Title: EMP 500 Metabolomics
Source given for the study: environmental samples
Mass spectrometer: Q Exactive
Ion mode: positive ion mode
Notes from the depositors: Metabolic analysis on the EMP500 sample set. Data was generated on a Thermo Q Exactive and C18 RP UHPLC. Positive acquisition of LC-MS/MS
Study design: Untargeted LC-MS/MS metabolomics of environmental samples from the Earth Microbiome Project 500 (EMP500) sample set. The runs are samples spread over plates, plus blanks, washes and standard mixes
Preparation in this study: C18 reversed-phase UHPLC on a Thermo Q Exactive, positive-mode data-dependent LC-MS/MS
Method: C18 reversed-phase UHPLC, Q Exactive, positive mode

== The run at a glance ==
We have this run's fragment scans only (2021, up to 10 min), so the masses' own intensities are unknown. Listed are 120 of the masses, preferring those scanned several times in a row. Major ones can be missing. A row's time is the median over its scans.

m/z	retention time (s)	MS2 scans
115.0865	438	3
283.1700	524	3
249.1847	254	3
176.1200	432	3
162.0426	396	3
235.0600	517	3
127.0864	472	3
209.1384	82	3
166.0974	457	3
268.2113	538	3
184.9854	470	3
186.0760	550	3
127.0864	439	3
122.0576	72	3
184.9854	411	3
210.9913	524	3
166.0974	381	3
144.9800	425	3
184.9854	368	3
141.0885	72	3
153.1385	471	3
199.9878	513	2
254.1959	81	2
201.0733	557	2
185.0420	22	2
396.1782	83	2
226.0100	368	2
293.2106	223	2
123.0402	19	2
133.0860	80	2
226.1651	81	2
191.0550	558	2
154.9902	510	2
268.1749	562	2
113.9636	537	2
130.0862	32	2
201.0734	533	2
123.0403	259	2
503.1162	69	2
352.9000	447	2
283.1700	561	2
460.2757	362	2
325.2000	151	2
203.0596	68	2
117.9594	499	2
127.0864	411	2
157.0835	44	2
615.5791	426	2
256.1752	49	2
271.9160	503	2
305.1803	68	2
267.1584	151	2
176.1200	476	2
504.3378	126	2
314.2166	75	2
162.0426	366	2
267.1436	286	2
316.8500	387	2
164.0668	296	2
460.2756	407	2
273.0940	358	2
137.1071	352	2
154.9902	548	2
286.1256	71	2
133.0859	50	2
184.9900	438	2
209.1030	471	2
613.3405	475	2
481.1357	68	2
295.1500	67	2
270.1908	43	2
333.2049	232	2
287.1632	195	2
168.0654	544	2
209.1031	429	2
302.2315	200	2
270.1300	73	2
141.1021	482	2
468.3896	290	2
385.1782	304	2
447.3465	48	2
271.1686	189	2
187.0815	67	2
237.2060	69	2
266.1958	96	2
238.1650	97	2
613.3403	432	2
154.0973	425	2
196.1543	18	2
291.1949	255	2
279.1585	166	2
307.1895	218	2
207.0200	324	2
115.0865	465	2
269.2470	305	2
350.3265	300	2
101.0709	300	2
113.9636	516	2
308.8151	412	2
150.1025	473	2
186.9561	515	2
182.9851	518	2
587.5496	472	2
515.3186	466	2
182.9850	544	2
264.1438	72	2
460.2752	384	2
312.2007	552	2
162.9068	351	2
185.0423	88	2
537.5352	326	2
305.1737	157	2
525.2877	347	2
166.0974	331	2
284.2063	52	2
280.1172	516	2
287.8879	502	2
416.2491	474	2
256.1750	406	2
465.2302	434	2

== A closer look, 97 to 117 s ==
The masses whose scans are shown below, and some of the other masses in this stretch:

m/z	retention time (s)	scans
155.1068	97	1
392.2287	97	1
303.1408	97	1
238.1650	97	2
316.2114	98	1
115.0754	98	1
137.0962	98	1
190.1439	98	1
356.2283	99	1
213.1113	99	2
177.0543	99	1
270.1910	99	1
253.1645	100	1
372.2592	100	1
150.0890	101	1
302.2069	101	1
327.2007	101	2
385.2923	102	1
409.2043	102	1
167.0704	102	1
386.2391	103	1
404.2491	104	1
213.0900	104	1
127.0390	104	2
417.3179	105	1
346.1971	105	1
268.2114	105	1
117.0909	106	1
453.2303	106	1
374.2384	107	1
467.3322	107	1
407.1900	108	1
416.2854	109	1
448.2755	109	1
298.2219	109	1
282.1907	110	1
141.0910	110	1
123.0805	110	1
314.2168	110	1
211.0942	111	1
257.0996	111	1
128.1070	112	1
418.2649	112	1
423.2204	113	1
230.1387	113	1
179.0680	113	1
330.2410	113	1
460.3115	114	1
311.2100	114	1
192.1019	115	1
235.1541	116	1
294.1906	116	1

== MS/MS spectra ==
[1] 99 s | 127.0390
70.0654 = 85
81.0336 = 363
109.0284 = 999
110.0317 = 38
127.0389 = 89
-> Composition C6H7O3+; not identified further.

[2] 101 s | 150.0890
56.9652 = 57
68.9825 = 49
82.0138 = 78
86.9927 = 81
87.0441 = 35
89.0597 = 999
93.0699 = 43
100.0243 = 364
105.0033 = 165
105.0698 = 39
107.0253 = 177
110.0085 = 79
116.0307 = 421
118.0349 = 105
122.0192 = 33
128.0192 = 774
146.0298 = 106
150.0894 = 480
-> Best ion formula, uncertain: C9H12NO+. Some main peaks are unassigned, so the spectrum may be mixed.

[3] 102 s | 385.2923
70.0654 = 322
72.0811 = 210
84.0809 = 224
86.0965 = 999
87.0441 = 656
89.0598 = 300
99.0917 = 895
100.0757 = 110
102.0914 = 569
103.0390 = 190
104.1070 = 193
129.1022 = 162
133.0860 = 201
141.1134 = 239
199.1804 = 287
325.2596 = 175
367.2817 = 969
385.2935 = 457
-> C18H37N6O3+; most likely C18H36N6O3 as [M+H]+. No structure assigned. Likely class: Carboxylic acids and derivatives.
Ranked candidates for C18H36N6O3 [M+H]+: CC(C)CC(N)C(=O)NC(CC(C)C)C(=O)NC(C=O)CCCN=C(N)N 0.17; CCC(C)C(NC(=O)C(N)CC(C)C)C(=O)NC(C=O)CCCN=C(N)N 0.03; none of these 0.80

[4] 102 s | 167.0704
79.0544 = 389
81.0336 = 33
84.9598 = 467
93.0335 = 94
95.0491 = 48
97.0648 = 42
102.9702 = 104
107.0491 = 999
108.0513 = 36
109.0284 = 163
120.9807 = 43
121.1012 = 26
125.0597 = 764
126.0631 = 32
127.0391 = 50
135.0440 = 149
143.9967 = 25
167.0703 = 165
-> Composition C9H11O3+; not identified further.

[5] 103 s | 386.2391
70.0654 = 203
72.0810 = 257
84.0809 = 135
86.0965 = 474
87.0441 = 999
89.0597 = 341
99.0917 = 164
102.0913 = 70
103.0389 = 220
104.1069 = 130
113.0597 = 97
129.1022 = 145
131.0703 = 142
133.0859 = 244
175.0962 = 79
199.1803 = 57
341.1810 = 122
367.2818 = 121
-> Composition C16H36NO9+; not identified further.

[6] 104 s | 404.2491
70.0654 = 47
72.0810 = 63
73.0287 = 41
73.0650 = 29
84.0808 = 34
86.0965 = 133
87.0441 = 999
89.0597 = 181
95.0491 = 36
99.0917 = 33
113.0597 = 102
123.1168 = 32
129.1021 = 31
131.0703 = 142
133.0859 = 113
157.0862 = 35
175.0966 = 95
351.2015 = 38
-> Best ion formula, uncertain: C16H38NO10+. Another ion of the same compound would help confirm this.

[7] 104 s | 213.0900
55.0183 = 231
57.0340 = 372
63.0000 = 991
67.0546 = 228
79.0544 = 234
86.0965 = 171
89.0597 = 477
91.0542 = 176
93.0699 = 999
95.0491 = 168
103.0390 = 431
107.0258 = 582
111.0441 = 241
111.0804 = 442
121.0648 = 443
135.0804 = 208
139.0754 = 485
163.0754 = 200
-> By mass alone: 121.0648 C8H9O+, 111.0804 C7H11O+, 93.0699 C7H9+, 89.0597 C4H9O2+, 57.0340 C3H5O+. No confident formula. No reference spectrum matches.

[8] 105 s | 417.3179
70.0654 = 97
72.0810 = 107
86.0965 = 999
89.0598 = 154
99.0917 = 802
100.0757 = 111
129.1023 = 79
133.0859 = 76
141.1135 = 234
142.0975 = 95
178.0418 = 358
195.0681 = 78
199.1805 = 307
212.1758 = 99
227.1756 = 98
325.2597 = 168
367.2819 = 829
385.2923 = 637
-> Precursor loses CH4O to 385.2923. By mass alone: 141.1135 C6H13N4+, 100.0757 C5H10NO+, 99.0917 C5H11N2+, 89.0598 C4H9O2+, 86.0965 C5H12N+. No confident formula. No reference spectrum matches.

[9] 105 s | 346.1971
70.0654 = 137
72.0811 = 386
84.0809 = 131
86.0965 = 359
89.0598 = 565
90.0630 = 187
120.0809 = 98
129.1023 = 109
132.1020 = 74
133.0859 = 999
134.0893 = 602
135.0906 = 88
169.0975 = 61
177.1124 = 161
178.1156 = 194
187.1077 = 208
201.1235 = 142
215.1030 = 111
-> Fragment formulas: 187.1077 C8H15N2O3+, 89.0598 C4H9O2+, 86.0965 C5H12N+, 72.0811 C4H10N+. C15H28N3O6+; most likely C15H27N3O6 as [M+H]+. No structure assigned.

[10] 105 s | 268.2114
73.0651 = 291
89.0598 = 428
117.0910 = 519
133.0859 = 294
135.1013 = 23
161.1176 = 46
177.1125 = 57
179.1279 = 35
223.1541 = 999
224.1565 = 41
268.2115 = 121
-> Precursor loses C2H7N to 223.1541. C12H30NO5+; most likely C12H26O5 as [M+NH4]+. No structure assigned. Likely class: Organooxygen compounds.
Ranked candidates for C12H26O5 [M+NH4]+: 3,6,9,12,15-Pentaoxaheptadecane, CCOCCOCCOCCOCCOCC 0.10; none of these 0.90

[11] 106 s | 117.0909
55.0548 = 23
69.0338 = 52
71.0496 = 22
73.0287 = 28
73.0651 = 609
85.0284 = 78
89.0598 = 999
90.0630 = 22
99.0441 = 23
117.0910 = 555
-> Composition C6H13O2+; not identified further. May be an in-source fragment.

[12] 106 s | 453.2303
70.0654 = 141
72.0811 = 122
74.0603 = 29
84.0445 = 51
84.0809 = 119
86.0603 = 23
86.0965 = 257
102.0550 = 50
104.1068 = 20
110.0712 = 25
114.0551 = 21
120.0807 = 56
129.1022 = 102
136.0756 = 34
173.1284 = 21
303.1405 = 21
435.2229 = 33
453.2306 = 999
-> By mass alone: 120.0807 C8H10N+, 86.0965 C5H12N+, 84.0809 C5H10N+, 72.0811 C4H10N+, 70.0654 C4H8N+. Tentative formulas, best first: C16H33N6O9+, score 0.25. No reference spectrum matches.

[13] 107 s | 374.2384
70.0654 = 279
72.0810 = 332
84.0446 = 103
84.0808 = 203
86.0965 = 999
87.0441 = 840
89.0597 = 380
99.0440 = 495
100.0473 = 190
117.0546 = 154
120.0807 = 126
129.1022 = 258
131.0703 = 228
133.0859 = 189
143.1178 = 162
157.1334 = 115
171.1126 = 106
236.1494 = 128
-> Best ion formula, uncertain: C15H36NO9+. This scan alone may not settle the call.

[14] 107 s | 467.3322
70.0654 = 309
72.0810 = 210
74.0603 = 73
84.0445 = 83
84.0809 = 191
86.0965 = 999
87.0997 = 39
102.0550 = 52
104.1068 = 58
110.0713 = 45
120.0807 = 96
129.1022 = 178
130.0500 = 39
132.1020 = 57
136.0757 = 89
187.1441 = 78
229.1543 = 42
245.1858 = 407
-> By mass alone: 129.1022 C6H13N2O+, 86.0965 C5H12N+, 84.0809 C5H10N+, 72.0810 C4H10N+, 70.0654 C4H8N+. Tentative formulas, best first: C22H47N2O8+, score 0.11. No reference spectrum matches.

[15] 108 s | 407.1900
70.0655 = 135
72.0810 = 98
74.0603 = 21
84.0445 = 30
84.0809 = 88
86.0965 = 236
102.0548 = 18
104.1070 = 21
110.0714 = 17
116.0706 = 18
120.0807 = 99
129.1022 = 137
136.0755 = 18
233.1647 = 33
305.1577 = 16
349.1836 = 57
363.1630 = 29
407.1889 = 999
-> By mass alone: 129.1022 C6H13N2O+, 120.0807 C8H10N+, 86.0965 C5H12N+, 72.0810 C4H10N+, 70.0655 C4H8N+. Tentative formulas, best first: C20H25F2N4O3+, score 0.51. If right, neutral C20H24F2N4O3, [M+H]+. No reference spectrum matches.

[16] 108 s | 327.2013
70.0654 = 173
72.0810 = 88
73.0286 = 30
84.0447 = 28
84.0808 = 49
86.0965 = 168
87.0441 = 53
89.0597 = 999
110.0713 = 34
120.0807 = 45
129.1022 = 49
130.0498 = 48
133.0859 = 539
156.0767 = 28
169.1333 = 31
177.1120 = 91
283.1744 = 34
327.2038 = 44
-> By mass alone: 89.0597 C4H9O2+, 87.0441 C4H7O2+, 86.0965 C5H12N+, 72.0810 C4H10N+, 70.0654 C4H8N+. Tentative formulas, best first: C15H27N4O4+, score 0.09. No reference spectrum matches.

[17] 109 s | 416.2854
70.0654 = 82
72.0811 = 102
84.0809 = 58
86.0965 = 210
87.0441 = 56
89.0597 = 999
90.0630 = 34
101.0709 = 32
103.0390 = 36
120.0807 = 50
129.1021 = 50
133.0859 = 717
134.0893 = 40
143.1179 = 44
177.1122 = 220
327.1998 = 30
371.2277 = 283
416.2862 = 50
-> Precursor loses C2H7N to 371.2277. Best ion formula, uncertain: C18H42NO9+. Likely class: Organooxygen compounds.

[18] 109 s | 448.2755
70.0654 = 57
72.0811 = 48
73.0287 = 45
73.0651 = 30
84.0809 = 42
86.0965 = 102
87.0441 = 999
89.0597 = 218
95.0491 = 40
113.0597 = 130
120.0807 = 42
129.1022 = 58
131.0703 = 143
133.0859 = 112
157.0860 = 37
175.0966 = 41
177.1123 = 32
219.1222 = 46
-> Fragment formulas: 131.0703 C6H11O3+, 89.0597 C4H9O2+, 87.0441 C4H7O2+. Best ion formula, uncertain: C18H42NO11+.

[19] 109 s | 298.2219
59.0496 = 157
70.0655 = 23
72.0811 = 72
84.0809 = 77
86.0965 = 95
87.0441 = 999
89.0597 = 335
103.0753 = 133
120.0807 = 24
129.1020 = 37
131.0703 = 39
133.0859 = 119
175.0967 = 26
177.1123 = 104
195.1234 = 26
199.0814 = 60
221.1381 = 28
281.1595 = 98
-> Fragments: 103.0753 C5H11O2+, 89.0597 C4H9O2+, 87.0441 C4H7O2+, 59.0496 C3H7O+. C13H32NO6+; most likely C13H28O6 as [M+NH4]+. No structure assigned.

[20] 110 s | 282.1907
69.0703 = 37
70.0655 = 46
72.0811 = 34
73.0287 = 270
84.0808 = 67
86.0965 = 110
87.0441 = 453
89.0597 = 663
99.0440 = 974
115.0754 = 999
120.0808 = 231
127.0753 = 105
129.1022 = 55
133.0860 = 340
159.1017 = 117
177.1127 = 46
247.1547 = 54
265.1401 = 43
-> Assigned ions: 115.0754 C6H11O2+, 99.0440 C5H7O2+. Composition C12H28NO6+; not identified further.

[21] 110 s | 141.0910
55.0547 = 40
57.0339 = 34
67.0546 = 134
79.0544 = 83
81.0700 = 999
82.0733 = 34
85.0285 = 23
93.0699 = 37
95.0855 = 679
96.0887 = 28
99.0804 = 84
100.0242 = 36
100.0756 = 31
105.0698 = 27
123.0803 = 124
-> Fragments: 123.0803 C8H11O+, 95.0855 C7H11+, 81.0700 C6H9+, 67.0546 C5H7+. Composition C8H13O2+; not identified further.

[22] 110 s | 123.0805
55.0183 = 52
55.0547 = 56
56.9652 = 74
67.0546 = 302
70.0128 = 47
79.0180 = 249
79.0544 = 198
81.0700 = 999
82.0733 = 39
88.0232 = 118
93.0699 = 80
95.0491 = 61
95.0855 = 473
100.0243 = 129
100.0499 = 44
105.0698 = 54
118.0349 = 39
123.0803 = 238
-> C8H11O+; most likely C8H10O as [M+H]+. No structure assigned.

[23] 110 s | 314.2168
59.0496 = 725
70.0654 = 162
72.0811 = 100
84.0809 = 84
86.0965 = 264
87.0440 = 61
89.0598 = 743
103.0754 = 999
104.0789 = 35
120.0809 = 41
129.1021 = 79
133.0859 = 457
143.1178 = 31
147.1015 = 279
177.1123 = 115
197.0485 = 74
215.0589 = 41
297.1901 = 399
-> Composition C13H32NO7+; not identified further. Likely class: Organooxygen compounds.

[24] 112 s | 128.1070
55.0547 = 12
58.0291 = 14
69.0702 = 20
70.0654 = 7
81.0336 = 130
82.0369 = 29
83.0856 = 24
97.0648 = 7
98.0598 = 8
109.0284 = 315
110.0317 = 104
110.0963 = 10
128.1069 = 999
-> Composition C7H14NO+; not identified further.

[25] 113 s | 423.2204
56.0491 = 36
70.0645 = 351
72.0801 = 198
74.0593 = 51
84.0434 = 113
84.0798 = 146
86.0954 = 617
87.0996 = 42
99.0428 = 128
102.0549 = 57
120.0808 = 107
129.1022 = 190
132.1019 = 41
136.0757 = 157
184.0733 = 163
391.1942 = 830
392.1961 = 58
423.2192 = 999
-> Precursor loses CH4O to 391.1942. By mass alone: 136.0757 C8H10NO+, 129.1022 C6H13N2O+, 120.0808 C8H10N+, 72.0801 C4H10N+, 70.0645 C4H8N+. No confident formula. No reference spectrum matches.

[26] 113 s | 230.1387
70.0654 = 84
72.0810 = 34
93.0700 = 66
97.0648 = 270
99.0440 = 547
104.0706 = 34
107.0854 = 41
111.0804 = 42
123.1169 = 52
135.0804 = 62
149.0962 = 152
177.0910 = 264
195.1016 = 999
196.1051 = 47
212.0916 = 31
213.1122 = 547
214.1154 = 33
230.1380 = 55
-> Composition C11H20NO4+; not identified further. Likely class: Lactones.

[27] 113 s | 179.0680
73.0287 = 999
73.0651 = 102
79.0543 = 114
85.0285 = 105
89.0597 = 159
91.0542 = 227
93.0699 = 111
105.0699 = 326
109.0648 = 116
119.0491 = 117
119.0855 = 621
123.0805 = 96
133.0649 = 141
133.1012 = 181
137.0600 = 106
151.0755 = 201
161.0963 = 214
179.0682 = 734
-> Best ion formula, uncertain: C8H12NaO3+. Another ion of the same compound would help confirm this.

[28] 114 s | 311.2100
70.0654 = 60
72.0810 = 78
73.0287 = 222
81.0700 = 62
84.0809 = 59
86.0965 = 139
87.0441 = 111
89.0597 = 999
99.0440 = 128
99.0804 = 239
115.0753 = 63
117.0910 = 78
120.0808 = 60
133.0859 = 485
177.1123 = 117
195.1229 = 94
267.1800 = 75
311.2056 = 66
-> By mass alone: 99.0440 C5H7O2+, 89.0597 C4H9O2+, 87.0441 C4H7O2+, 86.0965 C5H12N+, 73.0287 C3H5O2+. No confident formula. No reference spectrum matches.

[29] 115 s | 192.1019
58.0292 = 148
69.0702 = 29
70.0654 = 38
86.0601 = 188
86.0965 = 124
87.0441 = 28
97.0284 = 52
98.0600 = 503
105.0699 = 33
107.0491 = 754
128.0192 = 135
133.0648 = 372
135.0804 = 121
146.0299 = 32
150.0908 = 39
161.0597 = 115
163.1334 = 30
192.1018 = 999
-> Composition C11H14NO2+; not identified further.

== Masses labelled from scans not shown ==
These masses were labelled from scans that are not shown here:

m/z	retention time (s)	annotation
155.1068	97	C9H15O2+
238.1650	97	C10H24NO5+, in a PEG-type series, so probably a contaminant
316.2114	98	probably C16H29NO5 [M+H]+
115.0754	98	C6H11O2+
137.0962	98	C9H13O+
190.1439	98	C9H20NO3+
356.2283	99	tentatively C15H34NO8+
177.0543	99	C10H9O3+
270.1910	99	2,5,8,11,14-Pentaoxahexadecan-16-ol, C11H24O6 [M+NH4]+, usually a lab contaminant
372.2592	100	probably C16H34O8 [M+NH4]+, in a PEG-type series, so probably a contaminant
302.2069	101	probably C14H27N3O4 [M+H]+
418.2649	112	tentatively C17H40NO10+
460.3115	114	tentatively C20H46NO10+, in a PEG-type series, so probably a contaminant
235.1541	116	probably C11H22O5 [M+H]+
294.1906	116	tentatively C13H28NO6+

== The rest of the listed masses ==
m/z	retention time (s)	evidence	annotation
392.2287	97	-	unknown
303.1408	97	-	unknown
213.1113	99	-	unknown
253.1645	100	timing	probably [M+H]+ of the molecule that gives 270.1910 (2,5,8,11,14-Pentaoxahexadecan-16-ol), usually a lab contaminant
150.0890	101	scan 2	tentatively C9H12NO+ (the spectrum may be mixed)
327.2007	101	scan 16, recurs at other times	unknown (perhaps background, or a peak's tail)
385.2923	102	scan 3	probably C18H36N6O3 [M+H]+
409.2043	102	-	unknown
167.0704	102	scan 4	C9H11O3+
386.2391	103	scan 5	C16H36NO9+
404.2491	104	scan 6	tentatively C16H38NO10+
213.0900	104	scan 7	unknown
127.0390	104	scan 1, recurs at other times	C6H7O3+ (perhaps background, or a peak's tail)
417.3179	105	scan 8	unknown
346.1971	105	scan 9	probably C15H27N3O6 [M+H]+
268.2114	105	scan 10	probably C12H26O5 [M+NH4]+
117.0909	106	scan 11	C6H13O2+
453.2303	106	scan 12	unknown
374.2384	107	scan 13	tentatively C15H36NO9+
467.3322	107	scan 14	unknown
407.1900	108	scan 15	unknown
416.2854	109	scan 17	tentatively C18H42NO9+, in a PEG-type series, so probably a contaminant
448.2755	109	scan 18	tentatively C18H42NO11+
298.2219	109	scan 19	probably C13H28O6 [M+NH4]+
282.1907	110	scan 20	C12H28NO6+, in a PEG-type series, so probably a contaminant
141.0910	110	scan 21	C8H13O2+
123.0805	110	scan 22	probably C8H10O [M+H]+
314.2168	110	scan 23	C13H32NO7+, in a PEG-type series, so probably a contaminant
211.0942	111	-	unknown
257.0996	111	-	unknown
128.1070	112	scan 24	probably C7H14NO+
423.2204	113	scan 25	unknown
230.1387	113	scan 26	C11H20NO4+
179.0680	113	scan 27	tentatively C8H12NaO3+
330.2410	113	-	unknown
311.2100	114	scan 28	unknown
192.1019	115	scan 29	C11H14NO2+

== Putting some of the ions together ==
- At 99 s, 2 masses probably come from one molecule, 2,5,8,11,14-Pentaoxahexadecan-16-ol (C11H24O6), usually a lab contaminant: 270.1910 [M+NH4]+ and 253.1645 [M+H]+.